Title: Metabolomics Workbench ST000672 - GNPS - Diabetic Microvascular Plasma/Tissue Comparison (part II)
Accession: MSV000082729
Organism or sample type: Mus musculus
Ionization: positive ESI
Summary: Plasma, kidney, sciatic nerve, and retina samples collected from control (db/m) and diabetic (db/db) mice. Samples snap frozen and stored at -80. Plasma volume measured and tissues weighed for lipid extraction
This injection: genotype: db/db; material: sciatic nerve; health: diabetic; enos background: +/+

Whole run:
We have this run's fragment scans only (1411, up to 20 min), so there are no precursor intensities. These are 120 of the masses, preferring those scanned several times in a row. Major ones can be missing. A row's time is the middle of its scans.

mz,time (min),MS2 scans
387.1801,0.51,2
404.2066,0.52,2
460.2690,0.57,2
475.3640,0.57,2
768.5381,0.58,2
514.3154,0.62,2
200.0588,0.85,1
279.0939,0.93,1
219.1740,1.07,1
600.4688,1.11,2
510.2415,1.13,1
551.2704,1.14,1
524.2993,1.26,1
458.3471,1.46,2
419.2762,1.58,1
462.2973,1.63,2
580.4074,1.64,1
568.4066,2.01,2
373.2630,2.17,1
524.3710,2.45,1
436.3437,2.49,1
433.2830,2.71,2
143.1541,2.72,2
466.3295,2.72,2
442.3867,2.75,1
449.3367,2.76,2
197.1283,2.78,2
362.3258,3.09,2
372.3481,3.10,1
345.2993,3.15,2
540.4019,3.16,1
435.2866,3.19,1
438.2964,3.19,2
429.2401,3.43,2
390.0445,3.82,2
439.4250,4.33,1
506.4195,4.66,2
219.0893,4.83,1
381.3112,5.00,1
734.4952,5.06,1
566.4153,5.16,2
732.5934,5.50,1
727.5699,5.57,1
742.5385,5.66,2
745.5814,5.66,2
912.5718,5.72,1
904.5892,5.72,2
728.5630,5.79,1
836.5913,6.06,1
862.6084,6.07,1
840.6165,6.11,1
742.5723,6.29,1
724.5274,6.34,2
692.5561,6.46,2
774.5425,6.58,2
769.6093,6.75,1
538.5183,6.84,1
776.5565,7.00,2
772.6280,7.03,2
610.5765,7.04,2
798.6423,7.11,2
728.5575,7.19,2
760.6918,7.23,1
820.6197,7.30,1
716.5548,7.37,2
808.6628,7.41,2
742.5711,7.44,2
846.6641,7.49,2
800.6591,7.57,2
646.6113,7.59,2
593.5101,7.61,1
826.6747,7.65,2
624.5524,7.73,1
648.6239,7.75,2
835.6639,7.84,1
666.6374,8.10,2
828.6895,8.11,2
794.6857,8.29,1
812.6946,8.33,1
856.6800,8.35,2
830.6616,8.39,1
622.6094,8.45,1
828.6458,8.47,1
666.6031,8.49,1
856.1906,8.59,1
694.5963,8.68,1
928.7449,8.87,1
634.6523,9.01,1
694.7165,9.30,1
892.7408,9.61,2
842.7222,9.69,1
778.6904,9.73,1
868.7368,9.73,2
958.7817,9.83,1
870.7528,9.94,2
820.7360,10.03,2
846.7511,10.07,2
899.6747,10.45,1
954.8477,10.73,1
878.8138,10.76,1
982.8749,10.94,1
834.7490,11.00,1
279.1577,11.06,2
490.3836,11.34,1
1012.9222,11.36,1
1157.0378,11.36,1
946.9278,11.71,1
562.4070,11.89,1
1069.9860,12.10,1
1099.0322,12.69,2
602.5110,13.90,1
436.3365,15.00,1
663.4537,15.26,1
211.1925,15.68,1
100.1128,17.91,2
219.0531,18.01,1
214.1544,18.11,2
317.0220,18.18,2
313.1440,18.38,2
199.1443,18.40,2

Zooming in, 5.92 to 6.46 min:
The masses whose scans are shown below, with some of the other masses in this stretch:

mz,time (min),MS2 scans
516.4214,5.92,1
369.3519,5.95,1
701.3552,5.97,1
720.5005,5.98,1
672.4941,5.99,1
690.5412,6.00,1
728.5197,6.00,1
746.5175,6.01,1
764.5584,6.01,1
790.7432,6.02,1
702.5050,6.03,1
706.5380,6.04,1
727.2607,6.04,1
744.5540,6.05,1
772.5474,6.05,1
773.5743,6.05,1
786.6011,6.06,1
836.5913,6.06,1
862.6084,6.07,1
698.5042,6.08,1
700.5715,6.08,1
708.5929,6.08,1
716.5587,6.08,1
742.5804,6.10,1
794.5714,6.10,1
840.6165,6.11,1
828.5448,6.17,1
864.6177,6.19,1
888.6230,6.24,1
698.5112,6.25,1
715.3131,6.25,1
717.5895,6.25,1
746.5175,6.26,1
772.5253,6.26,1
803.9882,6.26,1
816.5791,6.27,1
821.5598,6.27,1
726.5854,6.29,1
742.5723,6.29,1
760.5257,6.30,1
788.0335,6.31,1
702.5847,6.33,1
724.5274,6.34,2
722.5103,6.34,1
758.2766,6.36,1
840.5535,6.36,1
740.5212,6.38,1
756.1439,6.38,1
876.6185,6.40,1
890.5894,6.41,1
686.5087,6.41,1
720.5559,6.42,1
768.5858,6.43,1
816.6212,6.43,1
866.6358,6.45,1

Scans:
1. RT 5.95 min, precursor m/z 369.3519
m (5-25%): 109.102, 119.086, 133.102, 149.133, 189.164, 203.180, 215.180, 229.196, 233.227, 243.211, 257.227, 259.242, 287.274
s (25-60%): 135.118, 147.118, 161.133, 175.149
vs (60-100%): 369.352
Ion formula C27H45+; adduct and structure open. Likely class: Steroids and steroid derivatives.
Peak formulas, by exact mass:
109.102 = C8H13+
119.086 = C9H11+
133.102 = C10H13+
135.118 = C10H15+
147.118 = C11H15+
149.133 = C11H17+
161.133 = C12H17+
175.149 = C13H19+ (C14H26 lost)
189.164 = C14H21+ (C13H24 lost)
203.180 = C15H23+ (C12H22 lost)
215.180 = C16H23+ (C11H22 lost)
229.196 = C17H25+ (C10H20 lost)
233.227 = C17H29+ (C10H16 lost)
243.211 = C18H27+ (C9H18 lost)
257.227 = C19H29+ (C8H16 lost)
259.242 = C19H31+ (C8H14 lost)
287.274 = C21H35+ (C6H10 lost)
369.352 = C27H45+ precursor

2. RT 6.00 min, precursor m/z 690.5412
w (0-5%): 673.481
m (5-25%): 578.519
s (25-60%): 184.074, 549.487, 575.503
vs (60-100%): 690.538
ether phosphatidylcholine; PC O-30:1; C38H76NO7P; [M+H]+. Sum composition; the individual chains are not resolved.
Peak formulas, by exact mass:
184.074 = C5H15NO4P+
549.487 = C35H65O4+
575.503 = C37H67O4+
690.538 = C38H77NO7P+ precursor

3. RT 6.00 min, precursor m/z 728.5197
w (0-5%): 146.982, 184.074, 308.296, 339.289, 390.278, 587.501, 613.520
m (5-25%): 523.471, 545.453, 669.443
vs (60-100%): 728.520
Tentative composition C38H76NNaO8P+.
Peak formulas, by exact mass:
146.982 = C2H5NaO4P+
308.296 = C20H38NO+
587.501 = C36H68NaO4+ (C2H8NO4P lost)
728.520 = C38H76NNaO8P+ precursor

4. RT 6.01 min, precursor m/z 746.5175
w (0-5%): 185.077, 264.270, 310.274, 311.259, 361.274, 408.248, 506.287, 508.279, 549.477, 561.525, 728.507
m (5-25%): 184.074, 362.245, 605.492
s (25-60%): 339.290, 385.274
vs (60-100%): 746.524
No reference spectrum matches. Candidate ion formulas, none certain: C43H72NO9+, score 0.83. Top candidate: [M+H]+ of C43H71NO9. Assuming C43H72NO9+: assigned product ions: 728.507 C43H70NO8+, 605.492 C41H65O3+, 561.525 C37H69O3+, 385.274 C25H37O3+, 361.274 C23H37O3+, 339.290 C21H39O3+, 311.259 C19H35O3+, 310.274 C19H36NO2+, 264.270 C18H34N+.

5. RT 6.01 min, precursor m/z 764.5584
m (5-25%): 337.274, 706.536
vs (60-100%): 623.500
Tentative composition C44H79NO7P+. A better scan would help confirm this.
Peak formulas, by exact mass:
337.274 = C21H37O3+

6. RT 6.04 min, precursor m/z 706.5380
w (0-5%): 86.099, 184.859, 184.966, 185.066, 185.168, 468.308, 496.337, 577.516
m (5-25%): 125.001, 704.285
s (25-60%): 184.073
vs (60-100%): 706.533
PC 30:0, C38H76NO8P, [M+H]+; phosphatidylcholine by its class-specific fragments.
Peak formulas, by exact mass:
125.001 = C2H6O4P+
184.073 = C5H15NO4P+
468.308 = C22H47NO7P+
706.533 = C38H77NO8P+ precursor

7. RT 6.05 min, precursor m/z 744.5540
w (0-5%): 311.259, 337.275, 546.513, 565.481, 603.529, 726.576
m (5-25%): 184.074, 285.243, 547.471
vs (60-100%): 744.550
Tentative composition C41H79NO8P+. A better scan would help confirm this.
Peak formulas, by exact mass:
184.074 = C5H15NO4P+
285.243 = C17H33O3+
311.259 = C19H35O3+
337.275 = C21H37O3+
546.513 = C32H68NO5+ (C9H11O3P lost)
547.471 = C35H63O4+ (C6H16NO4P lost)
565.481 = C35H65O5+ (C6H14NO3P lost)
744.550 = C41H79NO8P+ precursor

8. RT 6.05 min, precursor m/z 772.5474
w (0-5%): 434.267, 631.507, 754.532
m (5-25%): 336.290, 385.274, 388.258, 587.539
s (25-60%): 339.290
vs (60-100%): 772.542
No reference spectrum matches. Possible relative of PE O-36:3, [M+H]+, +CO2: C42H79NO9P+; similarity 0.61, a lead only. No formula scored well.

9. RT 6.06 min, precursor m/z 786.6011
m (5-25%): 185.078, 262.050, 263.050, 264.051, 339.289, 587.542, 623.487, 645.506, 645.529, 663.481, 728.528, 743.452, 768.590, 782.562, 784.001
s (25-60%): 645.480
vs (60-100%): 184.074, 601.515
Level 3: PC 36:2 | C44H84NO8P | [M+H]+.
Peak formulas, by exact mass:
184.074 = C5H15NO4P+
339.289 = C21H39O3+
587.542 = C39H71O3+ (C5H14NO5P lost)
728.528 = C40H75NO8P+ (C4H10 lost)
768.590 = C44H83NO7P+ (H2O lost)

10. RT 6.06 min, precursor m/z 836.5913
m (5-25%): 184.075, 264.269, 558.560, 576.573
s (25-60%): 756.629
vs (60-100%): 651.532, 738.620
Ion formula C44H86NO11S+; adduct and structure open.
Peak formulas, by exact mass:
184.075 = C12H10NO+
264.269 = C18H34N+
558.560 = C38H72NO+
576.573 = C38H74NO2+

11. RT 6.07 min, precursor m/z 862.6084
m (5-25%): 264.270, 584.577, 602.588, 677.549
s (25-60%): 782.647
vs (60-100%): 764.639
Ion formula C46H88NO11S+; adduct and structure open.

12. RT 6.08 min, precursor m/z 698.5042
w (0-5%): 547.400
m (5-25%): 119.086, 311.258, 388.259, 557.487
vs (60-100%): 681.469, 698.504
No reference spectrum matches. No formula scored well. Losses from the precursor: C2H8NO4P to 557.487. Fragments with one fitting formula: 119.086 C9H11+.

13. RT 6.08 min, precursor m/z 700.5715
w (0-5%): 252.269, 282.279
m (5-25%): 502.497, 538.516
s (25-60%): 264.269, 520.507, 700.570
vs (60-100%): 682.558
Fragments are those of a hexosylceramide. Mass fits HexCer 18:1;O2/16:0, C40H77NO8, as [M+H]+.
Peak formulas, by exact mass:
252.269 = C17H34N+
264.269 = C18H34N+
282.279 = C18H36NO+
502.497 = C34H64NO+ (C6H14O7 lost)
520.507 = C34H66NO2+ (C6H12O6 lost)
700.570 = C40H78NO8+ precursor

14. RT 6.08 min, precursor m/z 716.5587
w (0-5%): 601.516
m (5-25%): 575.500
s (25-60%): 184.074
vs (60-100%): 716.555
ether phosphatidylcholine; PC O-32:2; C40H78NO7P; [M+H]+.
Peak formulas, by exact mass:
184.074 = C5H15NO4P+
716.555 = C40H79NO7P+ precursor

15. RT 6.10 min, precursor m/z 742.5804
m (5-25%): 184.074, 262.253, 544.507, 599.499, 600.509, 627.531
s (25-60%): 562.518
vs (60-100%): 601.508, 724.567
Likely formula C42H79NO9 ([M+H]+, ion C42H80NO9+).
Peak formulas, by exact mass:
262.253 = C18H32N+
562.518 = C36H68NO3+ (C6H12O6 lost)
600.509 = C39H68O4+•
601.508 = C35H69O7+ (C7H11NO2 lost)

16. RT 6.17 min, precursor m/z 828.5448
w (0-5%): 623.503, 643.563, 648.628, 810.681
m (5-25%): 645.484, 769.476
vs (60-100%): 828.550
Likely formula C46H80NO8P ([M+Na]+, ion C46H80NNaO8P+).
Peak formulas, by exact mass:
769.476 = C43H71NaO8P+ (C3H9N lost)
828.550 = C46H80NNaO8P+ precursor

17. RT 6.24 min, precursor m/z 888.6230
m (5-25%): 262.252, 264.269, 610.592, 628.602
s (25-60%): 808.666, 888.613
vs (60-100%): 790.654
Ion formula C48H90NO11S+; adduct and structure open.

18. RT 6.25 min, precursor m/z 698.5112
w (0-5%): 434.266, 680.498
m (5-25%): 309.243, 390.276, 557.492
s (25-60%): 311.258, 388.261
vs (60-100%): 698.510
A weak lead: PE O-34:4, C39H72NO7P, [M+H]+.
Peak formulas, by exact mass:
309.243 = C19H33O3+
311.258 = C19H35O3+
388.261 = C20H39NO4P+
390.276 = C20H41NO4P+
434.266 = C21H41NO6P+
557.492 = C37H65O3+ (C2H8NO4P lost)
698.510 = C39H73NO7P+ precursor

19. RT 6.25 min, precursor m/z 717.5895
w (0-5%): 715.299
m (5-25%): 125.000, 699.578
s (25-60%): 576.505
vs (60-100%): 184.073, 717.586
Lipid: SM 35:1;O2 (C40H81N2O6P, [M+H]+).
Peak formulas, by exact mass:
125.000 = C2H6O4P+
184.073 = C5H15NO4P+
699.578 = C40H80N2O5P+ (H2O lost)
717.586 = C40H82N2O6P+ precursor

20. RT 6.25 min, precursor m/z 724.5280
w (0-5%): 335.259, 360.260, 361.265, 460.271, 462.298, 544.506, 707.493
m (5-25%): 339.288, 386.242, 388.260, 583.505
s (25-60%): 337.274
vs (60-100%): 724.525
A weak lead: PE O-36:5, C41H74NO7P, [M+H]+.
Peak formulas, by exact mass:
335.259 = C21H35O3+
337.274 = C21H37O3+
388.260 = C20H39NO4P+
462.298 = C23H45NO6P+
724.525 = C41H75NO7P+ precursor

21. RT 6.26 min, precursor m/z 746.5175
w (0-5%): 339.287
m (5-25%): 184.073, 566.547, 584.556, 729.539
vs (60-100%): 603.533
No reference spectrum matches. Candidate ion formulas, none certain: C41H73NNaO9+, score 0.13.

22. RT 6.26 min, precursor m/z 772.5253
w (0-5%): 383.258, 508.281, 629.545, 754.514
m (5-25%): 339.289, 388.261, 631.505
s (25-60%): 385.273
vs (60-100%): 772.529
Probably PE O-40:9, C45H74NO7P, as [M+H]+.
Peak formulas, by exact mass:
339.289 = C21H39O3+
388.261 = C20H39NO4P+
508.281 = C27H43NO6P+
754.514 = C45H73NO6P+ (H2O lost)
772.529 = C45H75NO7P+ precursor

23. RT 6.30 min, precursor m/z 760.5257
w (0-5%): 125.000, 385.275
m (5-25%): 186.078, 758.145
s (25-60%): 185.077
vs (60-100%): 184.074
Level 3: PC O-36:8 | C44H74NO7P | [M+H]+.
Peak formulas, by exact mass:
125.000 = C2H6O4P+
184.074 = C5H15NO4P+

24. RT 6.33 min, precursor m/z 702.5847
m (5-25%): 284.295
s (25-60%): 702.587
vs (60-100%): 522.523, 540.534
Tentative: HexCer 34:0;O2 (C40H79NO8, [M+H]+).
Peak formulas, by exact mass:
284.295 = C18H38NO+
522.523 = C34H68NO2+ (C6H12O6 lost)
540.534 = C34H70NO3+ (C6H10O5 lost)
702.587 = C40H80NO8+ precursor

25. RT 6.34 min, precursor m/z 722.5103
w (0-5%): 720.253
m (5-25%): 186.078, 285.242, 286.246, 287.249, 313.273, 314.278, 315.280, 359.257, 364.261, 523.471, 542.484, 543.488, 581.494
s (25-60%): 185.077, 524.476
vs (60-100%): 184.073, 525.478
Ion formula C41H73NO7P+; adduct and structure open. Likely class: Glycerophospholipids. A better scan would help confirm this.
Peak formulas, by exact mass:
184.073 = C5H15NO4P+
285.242 = C17H33O3+
313.273 = C19H37O3+
359.257 = C23H35O3+
364.261 = C18H39NO4P+
523.471 = C33H63O4+ (C8H10NO3P lost)
543.488 = C33H68O3P+ (C8H5NO4 lost)
581.494 = C39H65O3+ (C2H8NO4P lost)

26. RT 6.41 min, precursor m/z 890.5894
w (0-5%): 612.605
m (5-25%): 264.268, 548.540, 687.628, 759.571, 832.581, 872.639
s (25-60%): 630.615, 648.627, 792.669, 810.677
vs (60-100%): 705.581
Fragments are those of a phosphatidylserine. Mass fits PS 44:7, C50H84NO10P, as [M+H]+.
Peak formulas, by exact mass:
264.268 = C18H34N+
548.540 = C36H70NO2+
759.571 = C46H80O6P+ (C4H5NO4 lost)

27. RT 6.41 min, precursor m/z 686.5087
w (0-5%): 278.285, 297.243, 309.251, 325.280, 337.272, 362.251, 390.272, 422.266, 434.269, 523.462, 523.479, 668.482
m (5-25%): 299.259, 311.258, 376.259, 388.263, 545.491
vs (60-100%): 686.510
Likely formula C38H72NO7P ([M+H]+, ion C38H73NO7P+). Likely class: Glycerophospholipids.
Peak formulas, by exact mass:
278.285 = C19H36N+
297.243 = C18H33O3+
299.259 = C18H35O3+
311.258 = C19H35O3+
362.251 = C25H32NO+
388.263 = C20H39NO4P+
422.266 = C20H41NO6P+
434.269 = C21H41NO6P+
545.491 = C36H65O3+ (C2H8NO4P lost)
686.510 = C38H73NO7P+ precursor

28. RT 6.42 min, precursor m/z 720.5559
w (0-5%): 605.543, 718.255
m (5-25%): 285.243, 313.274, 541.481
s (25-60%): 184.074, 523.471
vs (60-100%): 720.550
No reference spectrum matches. Candidate ion formulas, none certain: C39H79NO8P+, score 0.23; C46H74NO5+, score 0.10.

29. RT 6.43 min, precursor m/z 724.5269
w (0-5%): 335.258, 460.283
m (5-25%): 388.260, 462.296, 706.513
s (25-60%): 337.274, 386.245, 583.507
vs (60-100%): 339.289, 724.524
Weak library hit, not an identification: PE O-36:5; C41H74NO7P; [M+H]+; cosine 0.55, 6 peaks. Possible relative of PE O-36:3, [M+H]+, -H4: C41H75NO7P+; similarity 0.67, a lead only. No formula scored well.

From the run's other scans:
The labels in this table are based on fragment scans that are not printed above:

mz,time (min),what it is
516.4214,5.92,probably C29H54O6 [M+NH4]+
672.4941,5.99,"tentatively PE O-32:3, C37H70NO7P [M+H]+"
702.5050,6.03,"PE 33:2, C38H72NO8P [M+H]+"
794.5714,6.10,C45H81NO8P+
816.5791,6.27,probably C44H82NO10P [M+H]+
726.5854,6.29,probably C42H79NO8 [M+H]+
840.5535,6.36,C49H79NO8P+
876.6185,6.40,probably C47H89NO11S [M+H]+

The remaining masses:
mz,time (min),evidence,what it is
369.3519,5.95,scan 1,C27H45+
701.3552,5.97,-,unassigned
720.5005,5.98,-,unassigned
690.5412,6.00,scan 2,"PC O-30:1, C38H76NO7P [M+H]+"
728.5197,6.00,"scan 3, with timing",probably [M+Na]+ of the molecule that gives 706.5380 (PC 30:0)
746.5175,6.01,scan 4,unassigned
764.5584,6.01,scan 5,tentatively C44H79NO7P+
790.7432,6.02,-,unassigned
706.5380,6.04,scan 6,"PC 30:0, C38H76NO8P [M+H]+"
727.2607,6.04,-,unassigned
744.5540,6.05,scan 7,tentatively C41H79NO8P+
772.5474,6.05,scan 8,unassigned
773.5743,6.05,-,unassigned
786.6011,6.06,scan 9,"PC 36:2, C44H84NO8P [M+H]+"
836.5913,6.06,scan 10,C44H86NO11S+
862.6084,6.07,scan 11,probably C46H88NO11S+
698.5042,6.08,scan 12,unassigned
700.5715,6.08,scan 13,"HexCer 18:1;O2/16:0, C40H77NO8 [M+H]+"
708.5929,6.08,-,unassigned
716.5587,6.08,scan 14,"PC O-32:2, C40H78NO7P [M+H]+"
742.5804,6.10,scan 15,probably C42H79NO9 [M+H]+
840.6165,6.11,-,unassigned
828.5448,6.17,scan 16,probably C46H80NO8P [M+Na]+
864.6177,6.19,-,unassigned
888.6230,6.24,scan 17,probably C48H90NO11S+
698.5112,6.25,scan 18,"tentatively PE O-34:4, C39H72NO7P [M+H]+"
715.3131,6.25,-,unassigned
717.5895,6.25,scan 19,"SM 35:1;O2, C40H81N2O6P [M+H]+"
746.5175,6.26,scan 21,unassigned
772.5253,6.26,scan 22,"likely PE O-40:9, C45H74NO7P [M+H]+"
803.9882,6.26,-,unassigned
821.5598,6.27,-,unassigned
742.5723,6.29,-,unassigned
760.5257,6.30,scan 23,"PC O-36:8, C44H74NO7P [M+H]+"
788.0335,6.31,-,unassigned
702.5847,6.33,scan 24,"tentatively HexCer 34:0;O2 or an isomer, C40H79NO8 [M+H]+"
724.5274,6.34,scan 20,"tentatively PE O-36:5, C41H74NO7P [M+H]+"
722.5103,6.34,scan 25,probably C41H73NO7P+
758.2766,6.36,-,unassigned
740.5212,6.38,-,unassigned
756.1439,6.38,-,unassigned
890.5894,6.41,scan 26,"PS 44:7, C50H84NO10P [M+H]+"
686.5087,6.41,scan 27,probably C38H72NO7P [M+H]+
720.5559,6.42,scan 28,unassigned
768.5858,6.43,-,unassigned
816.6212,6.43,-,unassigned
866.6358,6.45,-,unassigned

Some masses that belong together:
- At 6.04 min, 2 masses probably come from one molecule, PC 30:0 (C38H76NO8P): 706.5380 [M+H]+ and 728.5197 [M+Na]+.